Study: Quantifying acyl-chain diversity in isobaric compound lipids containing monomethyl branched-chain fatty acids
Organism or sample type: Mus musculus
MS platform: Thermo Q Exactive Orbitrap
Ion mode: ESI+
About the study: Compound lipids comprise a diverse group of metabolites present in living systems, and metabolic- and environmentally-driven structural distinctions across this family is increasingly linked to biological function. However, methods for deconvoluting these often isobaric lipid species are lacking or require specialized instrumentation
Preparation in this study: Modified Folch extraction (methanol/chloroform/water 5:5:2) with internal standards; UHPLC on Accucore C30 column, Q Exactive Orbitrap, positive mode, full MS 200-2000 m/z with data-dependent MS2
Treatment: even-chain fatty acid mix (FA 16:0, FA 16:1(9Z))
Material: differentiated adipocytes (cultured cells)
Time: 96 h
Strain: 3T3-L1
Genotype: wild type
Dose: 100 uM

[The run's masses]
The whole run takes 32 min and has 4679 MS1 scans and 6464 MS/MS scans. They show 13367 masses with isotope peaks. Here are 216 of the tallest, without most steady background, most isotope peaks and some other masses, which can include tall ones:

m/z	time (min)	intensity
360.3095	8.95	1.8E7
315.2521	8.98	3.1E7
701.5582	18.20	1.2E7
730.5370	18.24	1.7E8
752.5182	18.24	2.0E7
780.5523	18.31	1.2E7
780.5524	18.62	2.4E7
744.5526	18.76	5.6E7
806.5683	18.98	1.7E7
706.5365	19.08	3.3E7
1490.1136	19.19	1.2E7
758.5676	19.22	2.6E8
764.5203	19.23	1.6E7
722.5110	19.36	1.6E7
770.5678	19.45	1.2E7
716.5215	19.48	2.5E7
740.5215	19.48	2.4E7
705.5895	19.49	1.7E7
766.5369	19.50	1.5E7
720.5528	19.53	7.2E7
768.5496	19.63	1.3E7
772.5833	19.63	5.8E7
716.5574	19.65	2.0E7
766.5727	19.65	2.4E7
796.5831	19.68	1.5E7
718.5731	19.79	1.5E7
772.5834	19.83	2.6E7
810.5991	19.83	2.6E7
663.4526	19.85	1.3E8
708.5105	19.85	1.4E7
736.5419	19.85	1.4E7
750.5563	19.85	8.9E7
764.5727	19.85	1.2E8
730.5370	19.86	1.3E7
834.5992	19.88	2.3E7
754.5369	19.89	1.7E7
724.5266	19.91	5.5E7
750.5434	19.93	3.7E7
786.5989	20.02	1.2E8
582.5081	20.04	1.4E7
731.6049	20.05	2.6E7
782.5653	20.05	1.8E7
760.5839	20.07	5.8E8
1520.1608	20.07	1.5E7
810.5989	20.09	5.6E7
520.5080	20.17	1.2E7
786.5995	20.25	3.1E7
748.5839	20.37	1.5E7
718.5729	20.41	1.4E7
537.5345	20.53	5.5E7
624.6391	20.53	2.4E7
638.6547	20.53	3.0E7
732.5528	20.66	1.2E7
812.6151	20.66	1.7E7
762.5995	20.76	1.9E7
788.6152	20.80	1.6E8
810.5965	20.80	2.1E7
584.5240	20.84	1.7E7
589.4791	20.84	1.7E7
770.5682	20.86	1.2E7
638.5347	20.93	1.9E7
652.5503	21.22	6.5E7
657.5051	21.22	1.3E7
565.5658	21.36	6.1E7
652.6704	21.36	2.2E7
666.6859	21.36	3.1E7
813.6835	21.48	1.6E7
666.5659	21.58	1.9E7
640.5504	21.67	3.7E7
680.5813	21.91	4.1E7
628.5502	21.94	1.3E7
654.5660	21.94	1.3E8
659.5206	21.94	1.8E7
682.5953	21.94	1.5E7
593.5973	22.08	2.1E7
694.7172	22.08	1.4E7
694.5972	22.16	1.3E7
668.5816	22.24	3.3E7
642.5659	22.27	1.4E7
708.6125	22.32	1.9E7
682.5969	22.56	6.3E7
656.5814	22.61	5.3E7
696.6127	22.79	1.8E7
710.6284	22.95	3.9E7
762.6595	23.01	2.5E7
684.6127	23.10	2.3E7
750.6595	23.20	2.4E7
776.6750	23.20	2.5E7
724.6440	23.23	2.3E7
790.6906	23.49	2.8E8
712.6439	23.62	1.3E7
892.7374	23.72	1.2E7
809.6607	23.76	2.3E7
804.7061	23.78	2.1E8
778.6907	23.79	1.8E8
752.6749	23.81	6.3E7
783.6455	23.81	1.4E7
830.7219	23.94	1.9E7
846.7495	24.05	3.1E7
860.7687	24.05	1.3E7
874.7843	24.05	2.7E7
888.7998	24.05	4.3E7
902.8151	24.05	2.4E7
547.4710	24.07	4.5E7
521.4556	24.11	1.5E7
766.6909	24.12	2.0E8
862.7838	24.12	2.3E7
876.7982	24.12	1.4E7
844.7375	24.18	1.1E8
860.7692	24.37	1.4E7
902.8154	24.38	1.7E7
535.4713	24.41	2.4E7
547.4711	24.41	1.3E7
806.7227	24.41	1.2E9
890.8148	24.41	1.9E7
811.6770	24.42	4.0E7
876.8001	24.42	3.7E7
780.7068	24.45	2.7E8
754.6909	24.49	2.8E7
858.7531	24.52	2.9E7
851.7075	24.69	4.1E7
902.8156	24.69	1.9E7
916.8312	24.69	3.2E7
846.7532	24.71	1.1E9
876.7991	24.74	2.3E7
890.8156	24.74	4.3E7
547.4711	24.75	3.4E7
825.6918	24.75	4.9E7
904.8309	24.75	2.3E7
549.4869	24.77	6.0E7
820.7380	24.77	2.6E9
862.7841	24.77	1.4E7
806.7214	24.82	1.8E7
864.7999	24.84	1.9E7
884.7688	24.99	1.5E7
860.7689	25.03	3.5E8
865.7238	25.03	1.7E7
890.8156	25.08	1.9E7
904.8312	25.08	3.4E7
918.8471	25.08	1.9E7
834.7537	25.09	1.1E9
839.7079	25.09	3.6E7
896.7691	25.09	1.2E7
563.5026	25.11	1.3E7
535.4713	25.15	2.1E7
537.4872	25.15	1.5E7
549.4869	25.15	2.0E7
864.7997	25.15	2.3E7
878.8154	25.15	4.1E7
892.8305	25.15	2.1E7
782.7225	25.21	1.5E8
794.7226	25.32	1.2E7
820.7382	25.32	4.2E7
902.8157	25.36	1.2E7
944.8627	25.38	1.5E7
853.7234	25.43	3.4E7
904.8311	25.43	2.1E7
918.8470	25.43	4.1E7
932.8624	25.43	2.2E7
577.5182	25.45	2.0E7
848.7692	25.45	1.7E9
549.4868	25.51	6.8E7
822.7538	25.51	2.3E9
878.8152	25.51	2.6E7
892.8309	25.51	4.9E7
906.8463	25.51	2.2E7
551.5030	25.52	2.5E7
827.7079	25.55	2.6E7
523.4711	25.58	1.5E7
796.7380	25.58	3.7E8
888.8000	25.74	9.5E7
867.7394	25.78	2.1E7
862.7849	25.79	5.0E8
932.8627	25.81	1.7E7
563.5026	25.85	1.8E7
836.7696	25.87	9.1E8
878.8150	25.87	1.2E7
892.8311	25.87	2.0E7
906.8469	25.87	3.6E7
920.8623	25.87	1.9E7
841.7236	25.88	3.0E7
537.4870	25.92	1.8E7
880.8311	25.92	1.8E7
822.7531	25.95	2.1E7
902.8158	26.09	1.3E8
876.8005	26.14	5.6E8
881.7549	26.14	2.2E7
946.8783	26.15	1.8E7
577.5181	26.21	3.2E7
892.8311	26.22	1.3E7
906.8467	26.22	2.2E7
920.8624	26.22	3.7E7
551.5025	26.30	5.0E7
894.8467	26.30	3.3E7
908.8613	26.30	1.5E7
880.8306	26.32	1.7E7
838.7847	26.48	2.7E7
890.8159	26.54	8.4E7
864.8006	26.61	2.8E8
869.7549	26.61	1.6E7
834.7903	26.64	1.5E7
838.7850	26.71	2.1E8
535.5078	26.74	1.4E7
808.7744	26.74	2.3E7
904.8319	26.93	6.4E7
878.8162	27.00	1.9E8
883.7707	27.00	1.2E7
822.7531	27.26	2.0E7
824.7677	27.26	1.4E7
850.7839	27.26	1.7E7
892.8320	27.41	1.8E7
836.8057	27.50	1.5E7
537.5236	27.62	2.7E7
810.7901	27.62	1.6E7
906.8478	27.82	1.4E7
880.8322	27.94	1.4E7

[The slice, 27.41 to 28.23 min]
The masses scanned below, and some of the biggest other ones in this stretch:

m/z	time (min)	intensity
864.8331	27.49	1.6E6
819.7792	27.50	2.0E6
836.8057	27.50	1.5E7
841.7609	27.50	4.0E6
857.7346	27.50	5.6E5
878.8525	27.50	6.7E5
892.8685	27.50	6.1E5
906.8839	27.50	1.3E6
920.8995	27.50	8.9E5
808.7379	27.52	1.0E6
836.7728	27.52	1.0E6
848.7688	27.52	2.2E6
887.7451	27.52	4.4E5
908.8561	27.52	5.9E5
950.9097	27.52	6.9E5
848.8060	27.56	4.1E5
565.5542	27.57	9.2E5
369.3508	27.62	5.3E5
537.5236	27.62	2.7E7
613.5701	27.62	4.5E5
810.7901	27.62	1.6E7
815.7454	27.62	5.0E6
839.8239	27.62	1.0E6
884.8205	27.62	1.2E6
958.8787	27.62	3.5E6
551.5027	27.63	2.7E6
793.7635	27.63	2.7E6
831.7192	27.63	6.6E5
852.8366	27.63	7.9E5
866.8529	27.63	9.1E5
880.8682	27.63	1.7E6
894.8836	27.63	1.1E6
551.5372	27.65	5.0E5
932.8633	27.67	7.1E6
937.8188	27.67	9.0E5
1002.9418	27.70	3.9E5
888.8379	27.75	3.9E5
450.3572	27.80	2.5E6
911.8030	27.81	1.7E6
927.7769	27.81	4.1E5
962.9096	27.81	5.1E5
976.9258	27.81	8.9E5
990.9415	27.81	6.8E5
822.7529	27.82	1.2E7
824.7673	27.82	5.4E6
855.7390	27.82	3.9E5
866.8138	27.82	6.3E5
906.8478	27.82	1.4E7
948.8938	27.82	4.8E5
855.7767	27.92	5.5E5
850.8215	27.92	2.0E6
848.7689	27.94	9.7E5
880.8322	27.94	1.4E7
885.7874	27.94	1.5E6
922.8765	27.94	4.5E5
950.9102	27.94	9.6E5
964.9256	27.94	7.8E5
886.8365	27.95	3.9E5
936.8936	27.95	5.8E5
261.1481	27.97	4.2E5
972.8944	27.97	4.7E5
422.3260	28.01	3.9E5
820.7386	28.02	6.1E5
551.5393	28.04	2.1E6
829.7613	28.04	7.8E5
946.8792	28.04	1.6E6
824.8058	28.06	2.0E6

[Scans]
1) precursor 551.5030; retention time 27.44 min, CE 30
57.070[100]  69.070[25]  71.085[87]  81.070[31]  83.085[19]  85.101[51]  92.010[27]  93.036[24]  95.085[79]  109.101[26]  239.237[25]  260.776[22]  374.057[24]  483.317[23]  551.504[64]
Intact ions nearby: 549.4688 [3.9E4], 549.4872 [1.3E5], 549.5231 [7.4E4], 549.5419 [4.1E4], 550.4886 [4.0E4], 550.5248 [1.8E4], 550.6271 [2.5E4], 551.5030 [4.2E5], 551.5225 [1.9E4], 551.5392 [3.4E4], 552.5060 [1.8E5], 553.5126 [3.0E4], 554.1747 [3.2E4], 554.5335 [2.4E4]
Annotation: Ion formula C35H67O4+; adduct and structure open.
Annotated peaks: 57.070 C4H9+; 69.070 C5H9+; 71.085 C5H11+; 81.070 C6H9+; 83.085 C6H11+; 85.101 C6H13+; 95.085 C7H11+; 109.101 C8H13+; 239.237 C16H31O+; 551.504 C35H67O4+ precursor

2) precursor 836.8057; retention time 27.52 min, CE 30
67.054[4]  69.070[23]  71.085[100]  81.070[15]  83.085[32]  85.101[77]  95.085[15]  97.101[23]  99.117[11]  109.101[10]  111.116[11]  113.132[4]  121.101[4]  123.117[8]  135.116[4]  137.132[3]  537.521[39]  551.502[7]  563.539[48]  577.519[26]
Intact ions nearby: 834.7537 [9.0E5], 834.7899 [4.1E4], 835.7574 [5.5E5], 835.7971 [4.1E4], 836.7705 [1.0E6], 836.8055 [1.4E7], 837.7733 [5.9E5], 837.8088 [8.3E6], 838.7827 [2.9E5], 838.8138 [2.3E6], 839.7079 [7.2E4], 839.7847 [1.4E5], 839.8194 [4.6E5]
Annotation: C53H106NO5+; most likely C53H102O5 as [M+NH4]+. No structure assigned. Class: Glycerolipids.
Annotated peaks: 69.070 C5H9+; 71.085 C5H11+; 81.070 C6H9+; 83.085 C6H11+; 85.101 C6H13+; 95.085 C7H11+; 97.101 C7H13+; 99.117 C7H15+; 109.101 C8H13+; 111.116 C8H15+; 123.117 C9H15+; 135.116 C10H15+; 537.521 C35H69O3+; 551.502 C35H67O4+; 563.539 C37H71O3+

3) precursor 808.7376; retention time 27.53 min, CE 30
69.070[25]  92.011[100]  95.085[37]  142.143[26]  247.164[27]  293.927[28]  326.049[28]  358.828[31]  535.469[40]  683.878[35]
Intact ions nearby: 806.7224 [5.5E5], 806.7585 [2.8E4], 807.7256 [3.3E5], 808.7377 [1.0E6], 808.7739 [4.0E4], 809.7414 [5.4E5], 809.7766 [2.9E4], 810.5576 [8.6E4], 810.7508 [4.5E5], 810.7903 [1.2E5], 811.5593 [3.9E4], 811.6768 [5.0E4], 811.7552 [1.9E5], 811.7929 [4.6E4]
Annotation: Best ion formula, uncertain: C50H98NO6+.

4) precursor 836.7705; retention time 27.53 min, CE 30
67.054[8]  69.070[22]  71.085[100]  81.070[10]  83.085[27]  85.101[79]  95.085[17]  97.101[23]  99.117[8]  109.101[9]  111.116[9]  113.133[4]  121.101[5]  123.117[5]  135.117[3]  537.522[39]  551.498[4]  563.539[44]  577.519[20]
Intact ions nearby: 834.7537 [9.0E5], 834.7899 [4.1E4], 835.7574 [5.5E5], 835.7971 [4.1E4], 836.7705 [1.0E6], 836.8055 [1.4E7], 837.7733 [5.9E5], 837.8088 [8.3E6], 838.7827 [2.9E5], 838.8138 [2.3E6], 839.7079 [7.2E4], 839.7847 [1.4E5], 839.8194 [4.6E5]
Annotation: C52H102NO6+; most likely C52H98O6 as [M+NH4]+. No structure assigned.
Annotated peaks: 67.054 C5H7+; 69.070 C5H9+; 71.085 C5H11+; 81.070 C6H9+; 83.085 C6H11+; 85.101 C6H13+; 95.085 C7H11+; 97.101 C7H13+; 99.117 C7H15+; 109.101 C8H13+; 111.116 C8H15+; 113.133 C8H17+; 121.101 C9H13+; 123.117 C9H15+; 537.522 C35H69O3+; 563.539 C37H71O3+; 577.519 C37H69O4+

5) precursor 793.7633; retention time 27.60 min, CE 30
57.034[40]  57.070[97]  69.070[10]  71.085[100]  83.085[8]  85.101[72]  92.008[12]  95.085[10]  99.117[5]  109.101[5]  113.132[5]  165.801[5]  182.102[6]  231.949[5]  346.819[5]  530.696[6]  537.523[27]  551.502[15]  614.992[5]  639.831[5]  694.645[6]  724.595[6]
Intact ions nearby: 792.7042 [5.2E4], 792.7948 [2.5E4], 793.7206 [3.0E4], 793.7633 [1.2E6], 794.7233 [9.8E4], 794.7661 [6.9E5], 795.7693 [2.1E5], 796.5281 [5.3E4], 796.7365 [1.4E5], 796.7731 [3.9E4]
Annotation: C51H101O5+; most likely C51H100O5 as [M+H]+. No structure assigned.
Annotated peaks: 57.034 C3H5O+; 57.070 C4H9+; 69.070 C5H9+; 71.085 C5H11+; 83.085 C6H11+; 85.101 C6H13+; 95.085 C7H11+; 99.117 C7H15+; 109.101 C8H13+; 113.132 C8H17+; 537.523 C35H69O3+; 551.502 C35H67O4+

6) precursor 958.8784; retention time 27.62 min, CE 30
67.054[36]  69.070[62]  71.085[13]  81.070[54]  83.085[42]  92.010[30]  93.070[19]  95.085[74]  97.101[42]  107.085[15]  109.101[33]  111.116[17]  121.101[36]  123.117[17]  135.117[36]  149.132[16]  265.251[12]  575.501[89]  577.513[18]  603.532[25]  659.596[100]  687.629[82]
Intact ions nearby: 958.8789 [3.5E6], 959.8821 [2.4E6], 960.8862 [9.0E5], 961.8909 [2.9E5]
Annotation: triacylglycerol; TG 58:3; C61H112O6; [M+NH4]+. Only the total of carbons and double bonds is known.
Annotated peaks: 67.054 C5H7+; 69.070 C5H9+; 71.085 C5H11+; 81.070 C6H9+; 83.085 C6H11+; 93.070 C7H9+; 95.085 C7H11+; 97.101 C7H13+; 107.085 C8H11+; 109.101 C8H13+; 111.116 C8H15+; 121.101 C9H13+; 123.117 C9H15+; 135.117 C10H15+; 149.132 C11H17+; 575.501 C37H67O4+; 603.532 C39H71O4+; 659.596 C43H79O4+; 687.629 C45H83O4+

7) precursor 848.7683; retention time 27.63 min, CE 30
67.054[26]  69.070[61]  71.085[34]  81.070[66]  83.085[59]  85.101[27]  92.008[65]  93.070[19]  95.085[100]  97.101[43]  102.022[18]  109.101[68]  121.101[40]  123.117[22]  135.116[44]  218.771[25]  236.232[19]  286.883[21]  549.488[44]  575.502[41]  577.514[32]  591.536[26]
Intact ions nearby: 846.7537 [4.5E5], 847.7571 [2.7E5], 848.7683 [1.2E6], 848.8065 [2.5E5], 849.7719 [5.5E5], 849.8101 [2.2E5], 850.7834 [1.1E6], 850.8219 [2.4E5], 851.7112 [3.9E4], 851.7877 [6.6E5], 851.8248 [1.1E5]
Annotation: C53H102NO6+; most likely C53H98O6 as [M+NH4]+. No structure assigned. Class: Glycerolipids.
Annotated peaks: 67.054 C5H7+; 69.070 C5H9+; 71.085 C5H11+; 81.070 C6H9+; 83.085 C6H11+; 85.101 C6H13+; 93.070 C7H9+; 95.085 C7H11+; 97.101 C7H13+; 109.101 C8H13+; 121.101 C9H13+; 123.117 C9H15+; 135.116 C10H15+; 549.488 C35H65O4+; 575.502 C37H67O4+

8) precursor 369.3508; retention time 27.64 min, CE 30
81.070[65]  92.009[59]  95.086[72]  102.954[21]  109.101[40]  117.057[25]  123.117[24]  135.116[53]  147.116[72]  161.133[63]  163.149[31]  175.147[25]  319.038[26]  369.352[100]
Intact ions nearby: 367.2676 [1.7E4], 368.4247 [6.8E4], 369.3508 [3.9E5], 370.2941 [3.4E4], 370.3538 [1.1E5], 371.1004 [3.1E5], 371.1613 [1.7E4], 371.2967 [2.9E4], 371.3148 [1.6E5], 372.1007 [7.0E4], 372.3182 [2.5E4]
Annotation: [M+H-2H2O]+ of C27H48O2; a weak lead is 5-beta-cholestan-3-beta,6-beta-diol, CC(C)CCCC(C)C1CCC2C3CC(O)C4CC(O)CCC4(C)C3CCC12C or something close to it.
Annotated peaks: 81.070 C6H9+; 95.086 C7H11+; 109.101 C8H13+; 123.117 C9H15+; 135.116 C10H15+; 147.116 C11H15+; 161.133 C12H17+; 163.149 C12H19+; 175.147 C13H19+ (loss of C14H26); 369.352 C27H45+ precursor

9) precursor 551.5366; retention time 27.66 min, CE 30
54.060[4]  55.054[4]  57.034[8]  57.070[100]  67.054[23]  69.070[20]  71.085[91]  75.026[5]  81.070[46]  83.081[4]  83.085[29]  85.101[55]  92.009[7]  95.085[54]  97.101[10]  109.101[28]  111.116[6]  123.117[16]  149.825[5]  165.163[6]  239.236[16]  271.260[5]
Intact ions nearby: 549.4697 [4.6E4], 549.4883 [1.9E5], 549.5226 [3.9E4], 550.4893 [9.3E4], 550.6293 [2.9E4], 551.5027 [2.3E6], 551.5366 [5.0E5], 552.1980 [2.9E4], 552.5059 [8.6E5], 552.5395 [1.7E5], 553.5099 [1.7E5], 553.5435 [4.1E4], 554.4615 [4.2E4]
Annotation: Low-mass fragments fit 165.163 C12H21+, 123.117 C9H15+, 111.116 C8H15+, 109.101 C8H13+, 97.101 C7H13+, 95.085 C7H11+, 85.101 C6H13+, 83.085 C6H11+, 81.070 C6H9+, 71.085 C5H11+, 69.070 C5H9+, 67.054 C5H7+, 57.070 C4H9+, 57.034 C3H5O+. No confident formula. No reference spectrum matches. The spectrum may be mixed.

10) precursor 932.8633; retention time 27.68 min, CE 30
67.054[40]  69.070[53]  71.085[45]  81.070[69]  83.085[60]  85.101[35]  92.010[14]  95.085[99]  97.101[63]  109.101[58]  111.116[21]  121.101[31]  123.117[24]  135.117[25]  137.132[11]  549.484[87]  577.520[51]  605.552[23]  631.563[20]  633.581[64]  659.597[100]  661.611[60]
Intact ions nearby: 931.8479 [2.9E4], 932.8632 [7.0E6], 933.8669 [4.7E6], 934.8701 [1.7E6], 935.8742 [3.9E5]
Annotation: Lipid: TG 56:2 (C59H110O6, [M+NH4]+).
Annotated peaks: 67.054 C5H7+; 69.070 C5H9+; 71.085 C5H11+; 81.070 C6H9+; 83.085 C6H11+; 85.101 C6H13+; 95.085 C7H11+; 97.101 C7H13+; 109.101 C8H13+; 111.116 C8H15+; 121.101 C9H13+; 123.117 C9H15+; 135.117 C10H15+; 137.132 C10H17+; 549.484 C35H65O4+; 631.563 C41H75O4+; 633.581 C41H77O4+; 659.597 C43H79O4+; 661.611 C43H81O4+

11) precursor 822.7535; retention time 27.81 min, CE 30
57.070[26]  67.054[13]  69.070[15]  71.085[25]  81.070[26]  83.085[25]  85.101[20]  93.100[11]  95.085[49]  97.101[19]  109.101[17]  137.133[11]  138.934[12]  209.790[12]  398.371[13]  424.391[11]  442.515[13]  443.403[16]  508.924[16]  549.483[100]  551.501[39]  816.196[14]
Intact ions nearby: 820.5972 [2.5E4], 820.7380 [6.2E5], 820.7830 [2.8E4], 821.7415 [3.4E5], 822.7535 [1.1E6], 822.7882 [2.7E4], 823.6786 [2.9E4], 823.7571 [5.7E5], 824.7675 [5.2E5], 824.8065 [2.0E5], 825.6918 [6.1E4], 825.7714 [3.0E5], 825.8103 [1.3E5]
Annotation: triacylglycerol; TG 48:1; C51H96O6; [M+NH4]+. Sum composition; the individual chains are not resolved.
Annotated peaks: 57.070 C4H9+; 67.054 C5H7+; 69.070 C5H9+; 71.085 C5H11+; 81.070 C6H9+; 83.085 C6H11+; 85.101 C6H13+; 95.085 C7H11+; 97.101 C7H13+; 109.101 C8H13+; 137.133 C10H17+; 551.501 C35H67O4+

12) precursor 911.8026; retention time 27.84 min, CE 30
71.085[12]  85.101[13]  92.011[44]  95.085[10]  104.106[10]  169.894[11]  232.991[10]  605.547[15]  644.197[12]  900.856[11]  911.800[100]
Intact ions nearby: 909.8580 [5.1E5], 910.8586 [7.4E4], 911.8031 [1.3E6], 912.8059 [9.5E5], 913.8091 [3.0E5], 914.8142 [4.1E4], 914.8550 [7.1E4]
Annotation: Best ion formula, uncertain: C57H108NaO6+.
Annotated peaks: 71.085 C5H11+; 85.101 C6H13+; 95.085 C7H11+; 911.800 C57H108NaO6+ precursor

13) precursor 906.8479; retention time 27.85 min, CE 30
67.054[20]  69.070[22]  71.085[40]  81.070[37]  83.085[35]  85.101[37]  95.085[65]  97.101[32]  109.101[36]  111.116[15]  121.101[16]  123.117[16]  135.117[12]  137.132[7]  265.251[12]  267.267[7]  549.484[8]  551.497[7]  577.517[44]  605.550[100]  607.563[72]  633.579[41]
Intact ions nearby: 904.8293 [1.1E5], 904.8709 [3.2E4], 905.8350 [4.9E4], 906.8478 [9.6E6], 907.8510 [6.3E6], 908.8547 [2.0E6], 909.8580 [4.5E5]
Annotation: Comes out with scan 12, and the two masses fit one molecule, C57H108O6, as [M+Na]+ there and [M+NH4]+ here. triacylglycerol; TG 54:1; C57H108O6; [M+NH4]+.
Annotated peaks: 67.054 C5H7+; 69.070 C5H9+; 71.085 C5H11+; 81.070 C6H9+; 83.085 C6H11+; 85.101 C6H13+; 95.085 C7H11+; 97.101 C7H13+; 109.101 C8H13+; 111.116 C8H15+; 121.101 C9H13+; 123.117 C9H15+; 135.117 C10H15+; 137.132 C10H17+; 265.251 C18H33O+; 267.267 C18H35O+; 577.517 C37H69O4+; 605.550 C39H73O4+; 607.563 C39H75O4+; 633.579 C41H77O4+

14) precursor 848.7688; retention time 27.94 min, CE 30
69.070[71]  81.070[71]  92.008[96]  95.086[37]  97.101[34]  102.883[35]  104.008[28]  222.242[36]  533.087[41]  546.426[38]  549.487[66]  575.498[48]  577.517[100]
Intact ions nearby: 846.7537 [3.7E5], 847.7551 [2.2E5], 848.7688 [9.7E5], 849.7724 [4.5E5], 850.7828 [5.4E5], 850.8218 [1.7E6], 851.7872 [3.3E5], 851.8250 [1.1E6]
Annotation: Best ion formula, uncertain: C53H102NO6+.
Annotated peaks: 69.070 C5H9+; 81.070 C6H9+; 95.086 C7H11+; 97.101 C7H13+; 549.487 C35H65O4+; 577.517 C37H69O4+

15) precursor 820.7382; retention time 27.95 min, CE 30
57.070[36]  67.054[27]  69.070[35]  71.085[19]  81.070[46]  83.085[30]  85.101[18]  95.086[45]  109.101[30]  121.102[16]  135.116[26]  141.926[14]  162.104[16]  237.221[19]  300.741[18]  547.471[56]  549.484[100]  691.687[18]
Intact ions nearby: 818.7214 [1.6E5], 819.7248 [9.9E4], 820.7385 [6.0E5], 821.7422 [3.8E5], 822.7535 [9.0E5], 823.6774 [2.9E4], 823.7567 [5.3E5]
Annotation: Lipid: TG 48:2 (C51H94O6, [M+NH4]+).
Annotated peaks: 57.070 C4H9+; 67.054 C5H7+; 69.070 C5H9+; 71.085 C5H11+; 81.070 C6H9+; 83.085 C6H11+; 85.101 C6H13+; 95.086 C7H11+; 109.101 C8H13+; 135.116 C10H15+; 162.104 C11H14O+•; 237.221 C16H29O+; 547.471 C35H63O4+

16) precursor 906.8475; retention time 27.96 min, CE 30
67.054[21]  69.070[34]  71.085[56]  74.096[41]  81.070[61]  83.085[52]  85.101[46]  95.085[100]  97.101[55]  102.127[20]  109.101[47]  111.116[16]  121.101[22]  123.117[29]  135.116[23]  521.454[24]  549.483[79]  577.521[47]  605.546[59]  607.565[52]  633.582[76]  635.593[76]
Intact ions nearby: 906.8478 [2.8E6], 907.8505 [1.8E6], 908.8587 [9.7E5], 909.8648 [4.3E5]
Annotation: Appears at about the same time as scan 12, and the two masses fit one molecule, C57H108O6, as [M+Na]+ there and [M+NH4]+ here. So this ion is probably C57H112NO6+.
Annotated peaks: 67.054 C5H7+; 69.070 C5H9+; 71.085 C5H11+; 81.070 C6H9+; 83.085 C6H11+; 85.101 C6H13+; 95.085 C7H11+; 97.101 C7H13+; 109.101 C8H13+; 111.116 C8H15+; 121.101 C9H13+; 123.117 C9H15+; 135.116 C10H15+; 521.454 C33H61O4+; 607.565 C39H75O4+; 633.582 C41H77O4+

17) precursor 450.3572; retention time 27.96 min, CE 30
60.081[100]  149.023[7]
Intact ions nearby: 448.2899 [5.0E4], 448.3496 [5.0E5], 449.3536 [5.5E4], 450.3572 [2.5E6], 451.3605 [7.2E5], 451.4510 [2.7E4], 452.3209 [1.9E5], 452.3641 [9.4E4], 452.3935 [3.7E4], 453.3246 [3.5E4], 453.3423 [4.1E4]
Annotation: Ion formula C27H48NO4+; adduct and structure open.
Annotated peaks: 60.081 C3H10N+; 149.023 C8H5O3+

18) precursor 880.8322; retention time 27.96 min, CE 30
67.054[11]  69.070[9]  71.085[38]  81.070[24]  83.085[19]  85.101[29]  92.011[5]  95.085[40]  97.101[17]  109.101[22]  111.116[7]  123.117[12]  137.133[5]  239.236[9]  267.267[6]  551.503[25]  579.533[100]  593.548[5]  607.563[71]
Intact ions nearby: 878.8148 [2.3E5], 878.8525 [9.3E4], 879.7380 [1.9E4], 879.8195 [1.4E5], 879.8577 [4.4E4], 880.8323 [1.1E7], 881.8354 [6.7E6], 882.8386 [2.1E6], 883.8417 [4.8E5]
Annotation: Lipid: TG 52:0 (C55H106O6, [M+NH4]+).
Annotated peaks: 67.054 C5H7+; 69.070 C5H9+; 71.085 C5H11+; 81.070 C6H9+; 83.085 C6H11+; 85.101 C6H13+; 95.085 C7H11+; 97.101 C7H13+; 109.101 C8H13+; 111.116 C8H15+; 123.117 C9H15+; 137.133 C10H17+; 239.236 C16H31O+; 267.267 C18H35O+; 551.503 C35H67O4+; 579.533 C37H71O4+; 593.548 C38H73O4+; 607.563 C39H75O4+

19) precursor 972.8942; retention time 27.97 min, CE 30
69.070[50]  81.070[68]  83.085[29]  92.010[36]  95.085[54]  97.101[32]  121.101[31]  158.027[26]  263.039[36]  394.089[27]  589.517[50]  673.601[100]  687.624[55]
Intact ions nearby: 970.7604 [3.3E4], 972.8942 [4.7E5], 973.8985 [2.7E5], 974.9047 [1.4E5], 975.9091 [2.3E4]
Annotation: Ion formula C62H118NO6+; adduct and structure open.
Annotated peaks: 69.070 C5H9+; 81.070 C6H9+; 83.085 C6H11+; 95.085 C7H11+; 97.101 C7H13+; 121.101 C9H13+; 589.517 C38H69O4+

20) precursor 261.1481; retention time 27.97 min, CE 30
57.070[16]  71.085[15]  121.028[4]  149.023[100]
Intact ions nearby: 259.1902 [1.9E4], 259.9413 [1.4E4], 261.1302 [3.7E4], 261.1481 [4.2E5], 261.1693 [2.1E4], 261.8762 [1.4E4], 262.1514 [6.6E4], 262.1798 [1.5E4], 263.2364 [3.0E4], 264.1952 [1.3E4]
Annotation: Ion formula C16H21O3+; adduct and structure open.
Annotated peaks: 57.070 C4H9+; 71.085 C5H11+ (loss of C11H10O3); 149.023 C8H5O3+ (loss of C8H16)

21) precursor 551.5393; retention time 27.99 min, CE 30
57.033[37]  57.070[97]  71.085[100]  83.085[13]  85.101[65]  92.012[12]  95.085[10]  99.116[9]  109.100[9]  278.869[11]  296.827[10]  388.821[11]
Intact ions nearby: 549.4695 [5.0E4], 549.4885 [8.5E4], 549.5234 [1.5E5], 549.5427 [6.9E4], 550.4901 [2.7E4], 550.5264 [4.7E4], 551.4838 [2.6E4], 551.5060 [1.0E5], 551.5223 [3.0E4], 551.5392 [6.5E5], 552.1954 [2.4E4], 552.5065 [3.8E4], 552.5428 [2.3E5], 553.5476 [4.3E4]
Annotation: Level 4: C36H71O3+.
Annotated peaks: 57.033 C3H5O+; 57.070 C4H9+; 71.085 C5H11+; 83.085 C6H11+; 85.101 C6H13+; 95.085 C7H11+; 99.116 C7H15+; 109.100 C8H13+

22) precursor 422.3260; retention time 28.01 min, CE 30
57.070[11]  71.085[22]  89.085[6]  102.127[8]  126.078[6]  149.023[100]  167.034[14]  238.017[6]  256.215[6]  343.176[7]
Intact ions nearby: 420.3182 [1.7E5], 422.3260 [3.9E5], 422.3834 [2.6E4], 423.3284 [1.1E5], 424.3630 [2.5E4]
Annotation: C25H44NO4+; most likely C25H40O4 as [M+NH4]+. No structure assigned.
Annotated peaks: 57.070 C4H9+; 71.085 C5H11+; 149.023 C8H5O3+; 167.034 C8H7O4+

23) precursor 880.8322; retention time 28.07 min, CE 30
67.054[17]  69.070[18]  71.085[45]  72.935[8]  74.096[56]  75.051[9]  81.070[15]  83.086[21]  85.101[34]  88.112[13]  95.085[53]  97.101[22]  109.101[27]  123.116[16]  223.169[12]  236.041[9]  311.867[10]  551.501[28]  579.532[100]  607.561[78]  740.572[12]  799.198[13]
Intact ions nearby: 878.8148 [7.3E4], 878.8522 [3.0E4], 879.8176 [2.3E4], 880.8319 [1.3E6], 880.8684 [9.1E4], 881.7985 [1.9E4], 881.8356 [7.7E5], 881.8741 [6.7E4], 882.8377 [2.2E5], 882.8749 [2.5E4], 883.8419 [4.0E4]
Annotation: Ion formula C55H110NO6+; adduct and structure open. Class: Glycerolipids.
Annotated peaks: 67.054 C5H7+; 69.070 C5H9+; 71.085 C5H11+; 81.070 C6H9+; 83.086 C6H11+; 85.101 C6H13+; 95.085 C7H11+; 97.101 C7H13+; 109.101 C8H13+; 123.116 C9H15+; 223.169 C14H23O2+; 551.501 C35H67O4+; 579.532 C37H71O4+

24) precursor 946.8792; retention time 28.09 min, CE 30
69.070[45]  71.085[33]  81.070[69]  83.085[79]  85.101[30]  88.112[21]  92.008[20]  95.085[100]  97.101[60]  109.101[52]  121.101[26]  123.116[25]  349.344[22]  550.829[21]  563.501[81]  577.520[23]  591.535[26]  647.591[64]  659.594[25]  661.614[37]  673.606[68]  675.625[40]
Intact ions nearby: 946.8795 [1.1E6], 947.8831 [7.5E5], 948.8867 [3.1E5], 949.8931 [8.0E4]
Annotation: Ion formula C60H116NO6+; adduct and structure open.
Annotated peaks: 69.070 C5H9+; 71.085 C5H11+; 81.070 C6H9+; 83.085 C6H11+; 85.101 C6H13+; 95.085 C7H11+; 97.101 C7H13+; 109.101 C8H13+; 121.101 C9H13+; 123.116 C9H15+; 563.501 C36H67O4+; 591.535 C38H71O4+; 659.594 C43H79O4+; 675.625 C44H83O4+

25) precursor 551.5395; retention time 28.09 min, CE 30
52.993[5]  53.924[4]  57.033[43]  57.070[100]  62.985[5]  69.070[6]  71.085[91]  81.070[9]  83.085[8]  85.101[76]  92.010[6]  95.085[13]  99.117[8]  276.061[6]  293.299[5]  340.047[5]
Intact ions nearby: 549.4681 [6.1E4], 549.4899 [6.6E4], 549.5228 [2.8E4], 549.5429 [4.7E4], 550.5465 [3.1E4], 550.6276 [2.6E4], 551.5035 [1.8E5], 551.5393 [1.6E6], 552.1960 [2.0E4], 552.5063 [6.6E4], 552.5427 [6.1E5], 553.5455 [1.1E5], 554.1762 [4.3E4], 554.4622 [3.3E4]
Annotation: Formula only (level 4): C36H70O3, [M+H]+.
Annotated peaks: 57.033 C3H5O+; 57.070 C4H9+; 69.070 C5H9+; 71.085 C5H11+; 81.070 C6H9+; 83.085 C6H11+; 85.101 C6H13+; 95.085 C7H11+; 99.117 C7H15+

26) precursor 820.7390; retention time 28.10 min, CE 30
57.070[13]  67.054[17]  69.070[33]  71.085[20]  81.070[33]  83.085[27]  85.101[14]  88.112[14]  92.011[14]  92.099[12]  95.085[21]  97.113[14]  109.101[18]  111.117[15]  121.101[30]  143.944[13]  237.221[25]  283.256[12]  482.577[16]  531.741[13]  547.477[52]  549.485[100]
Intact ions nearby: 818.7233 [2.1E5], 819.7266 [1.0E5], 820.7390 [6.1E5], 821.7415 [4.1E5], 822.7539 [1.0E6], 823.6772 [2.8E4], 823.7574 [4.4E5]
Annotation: C51H98NO6+; most likely C51H94O6 as [M+NH4]+. No structure assigned.
Annotated peaks: 57.070 C4H9+; 67.054 C5H7+; 69.070 C5H9+; 71.085 C5H11+; 81.070 C6H9+; 83.085 C6H11+; 85.101 C6H13+; 95.085 C7H11+; 109.101 C8H13+; 111.117 C8H15+; 121.101 C9H13+; 237.221 C16H29O+; 549.485 C35H65O4+

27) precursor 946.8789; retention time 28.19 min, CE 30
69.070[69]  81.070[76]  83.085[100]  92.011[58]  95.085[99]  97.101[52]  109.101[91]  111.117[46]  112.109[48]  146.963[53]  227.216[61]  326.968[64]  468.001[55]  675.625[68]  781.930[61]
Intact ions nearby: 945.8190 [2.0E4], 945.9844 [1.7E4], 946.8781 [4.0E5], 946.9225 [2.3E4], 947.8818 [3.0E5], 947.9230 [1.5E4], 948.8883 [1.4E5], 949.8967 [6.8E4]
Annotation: C60H116NO6+; most likely C60H112O6 as [M+NH4]+. No structure assigned. Class: Glycerolipids.
Annotated peaks: 69.070 C5H9+; 81.070 C6H9+; 83.085 C6H11+; 95.085 C7H11+; 97.101 C7H13+; 109.101 C8H13+; 111.117 C8H15+; 675.625 C44H83O4+

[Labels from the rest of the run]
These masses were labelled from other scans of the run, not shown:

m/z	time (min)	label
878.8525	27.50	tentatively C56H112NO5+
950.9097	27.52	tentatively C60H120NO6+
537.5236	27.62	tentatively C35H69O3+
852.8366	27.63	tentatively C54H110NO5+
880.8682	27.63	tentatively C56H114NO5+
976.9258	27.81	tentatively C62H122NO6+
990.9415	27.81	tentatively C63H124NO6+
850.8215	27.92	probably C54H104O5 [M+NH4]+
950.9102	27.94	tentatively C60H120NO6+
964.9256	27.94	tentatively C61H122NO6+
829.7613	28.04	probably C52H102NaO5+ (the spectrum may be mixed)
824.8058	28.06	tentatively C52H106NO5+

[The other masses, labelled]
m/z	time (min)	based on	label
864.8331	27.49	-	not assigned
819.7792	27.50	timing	probably [M+H]+ of the molecule that gives 836.8057 (C53H102O5)
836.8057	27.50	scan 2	probably C53H102O5 [M+NH4]+
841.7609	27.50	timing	probably [M+Na]+ of the molecule that gives 836.8057 (C53H102O5)
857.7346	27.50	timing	probably [M+K]+ of the molecule that gives 836.8057 (C53H102O5)
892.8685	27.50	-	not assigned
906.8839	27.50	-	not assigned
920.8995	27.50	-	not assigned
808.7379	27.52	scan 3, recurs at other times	tentatively C50H98NO6+ (perhaps background, or a peak's tail)
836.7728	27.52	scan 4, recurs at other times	probably C52H98O6 [M+NH4]+ (perhaps background, or a peak's tail)
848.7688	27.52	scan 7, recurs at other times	probably C53H98O6 [M+NH4]+ (perhaps background, or a peak's tail)
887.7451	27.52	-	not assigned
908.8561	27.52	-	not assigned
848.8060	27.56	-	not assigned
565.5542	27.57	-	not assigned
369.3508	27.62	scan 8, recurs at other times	tentatively 5-beta-cholestan-3-beta,6-beta-diol or an isomer, C27H48O2 [M+H-2H2O]+ (perhaps background, or a peak's tail)
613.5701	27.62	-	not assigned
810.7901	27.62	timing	probably [M+NH4]+ of the molecule that gives 793.7635 (C51H100O5)
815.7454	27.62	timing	probably [M+Na]+ of the molecule that gives 793.7635 (C51H100O5)
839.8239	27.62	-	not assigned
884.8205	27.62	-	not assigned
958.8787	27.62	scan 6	TG 58:3, C61H112O6 [M+NH4]+
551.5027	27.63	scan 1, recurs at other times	C35H67O4+ (perhaps background, or a peak's tail)
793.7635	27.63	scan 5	probably C51H100O5 [M+H]+
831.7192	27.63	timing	probably [M+K]+ of the molecule that gives 793.7635 (C51H100O5)
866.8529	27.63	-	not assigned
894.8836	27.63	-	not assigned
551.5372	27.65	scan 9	not assigned
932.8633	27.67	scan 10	TG 56:2, C59H110O6 [M+NH4]+
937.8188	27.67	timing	probably [M+Na]+ of the molecule that gives 932.8633 (TG 56:2)
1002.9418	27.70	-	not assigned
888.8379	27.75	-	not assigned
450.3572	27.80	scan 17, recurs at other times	C27H48NO4+ (perhaps background, or a peak's tail)
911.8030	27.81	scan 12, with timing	probably [M+Na]+ of the molecule that gives 906.8478 (TG 54:1)
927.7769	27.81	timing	probably [M+K]+ of the molecule that gives 906.8478 (TG 54:1)
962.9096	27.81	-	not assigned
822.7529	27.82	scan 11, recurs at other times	TG 48:1, C51H96O6 [M+NH4]+ (perhaps background, or a peak's tail)
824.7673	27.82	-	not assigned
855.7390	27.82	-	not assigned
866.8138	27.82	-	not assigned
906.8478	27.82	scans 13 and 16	TG 54:1, C57H108O6 [M+NH4]+
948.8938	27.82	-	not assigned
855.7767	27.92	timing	probably [M+Na]+ of the molecule that gives 850.8215 (C54H104O5)
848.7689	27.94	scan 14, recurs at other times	tentatively C53H102NO6+ (perhaps background, or a peak's tail)
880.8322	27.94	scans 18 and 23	TG 52:0, C55H106O6 [M+NH4]+
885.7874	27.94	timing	probably [M+Na]+ of the molecule that gives 880.8322 (TG 52:0)
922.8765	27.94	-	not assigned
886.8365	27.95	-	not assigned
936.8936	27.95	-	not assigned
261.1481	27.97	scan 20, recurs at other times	C16H21O3+ (perhaps background, or a peak's tail)
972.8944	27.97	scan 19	C62H118NO6+
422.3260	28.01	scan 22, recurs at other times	probably C25H40O4 [M+NH4]+ (perhaps background, or a peak's tail)
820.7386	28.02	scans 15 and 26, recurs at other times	TG 48:2, C51H94O6 [M+NH4]+ (perhaps background, or a peak's tail)
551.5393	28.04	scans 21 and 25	probably C36H70O3 [M+H]+
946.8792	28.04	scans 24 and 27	probably C60H112O6 [M+NH4]+

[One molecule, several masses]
- At 27.50 min, 4 masses probably come from one molecule, C53H102O5: 836.8057 [M+NH4]+, 819.7792 [M+H]+, 841.7609 [M+Na]+ and 857.7346 [M+K]+.
- At 27.63 min, 4 masses probably come from one molecule, C51H100O5: 793.7635 [M+H]+, 815.7454 [M+Na]+, 810.7901 [M+NH4]+ and 831.7192 [M+K]+.
- At 27.67 min, 2 masses probably come from one molecule, TG 56:2 (C59H110O6): 932.8633 [M+NH4]+ and 937.8188 [M+Na]+.
- At 27.82 min, 3 masses probably come from one molecule, TG 54:1 (C57H108O6): 906.8478 [M+NH4]+, 911.8030 [M+Na]+ and 927.7769 [M+K]+.
- At 27.92 min, 2 masses probably come from one molecule, C54H104O5: 850.8215 [M+NH4]+ and 855.7767 [M+Na]+.
- At 27.94 min, 2 masses probably come from one molecule, TG 52:0 (C55H106O6): 880.8322 [M+NH4]+ and 885.7874 [M+Na]+.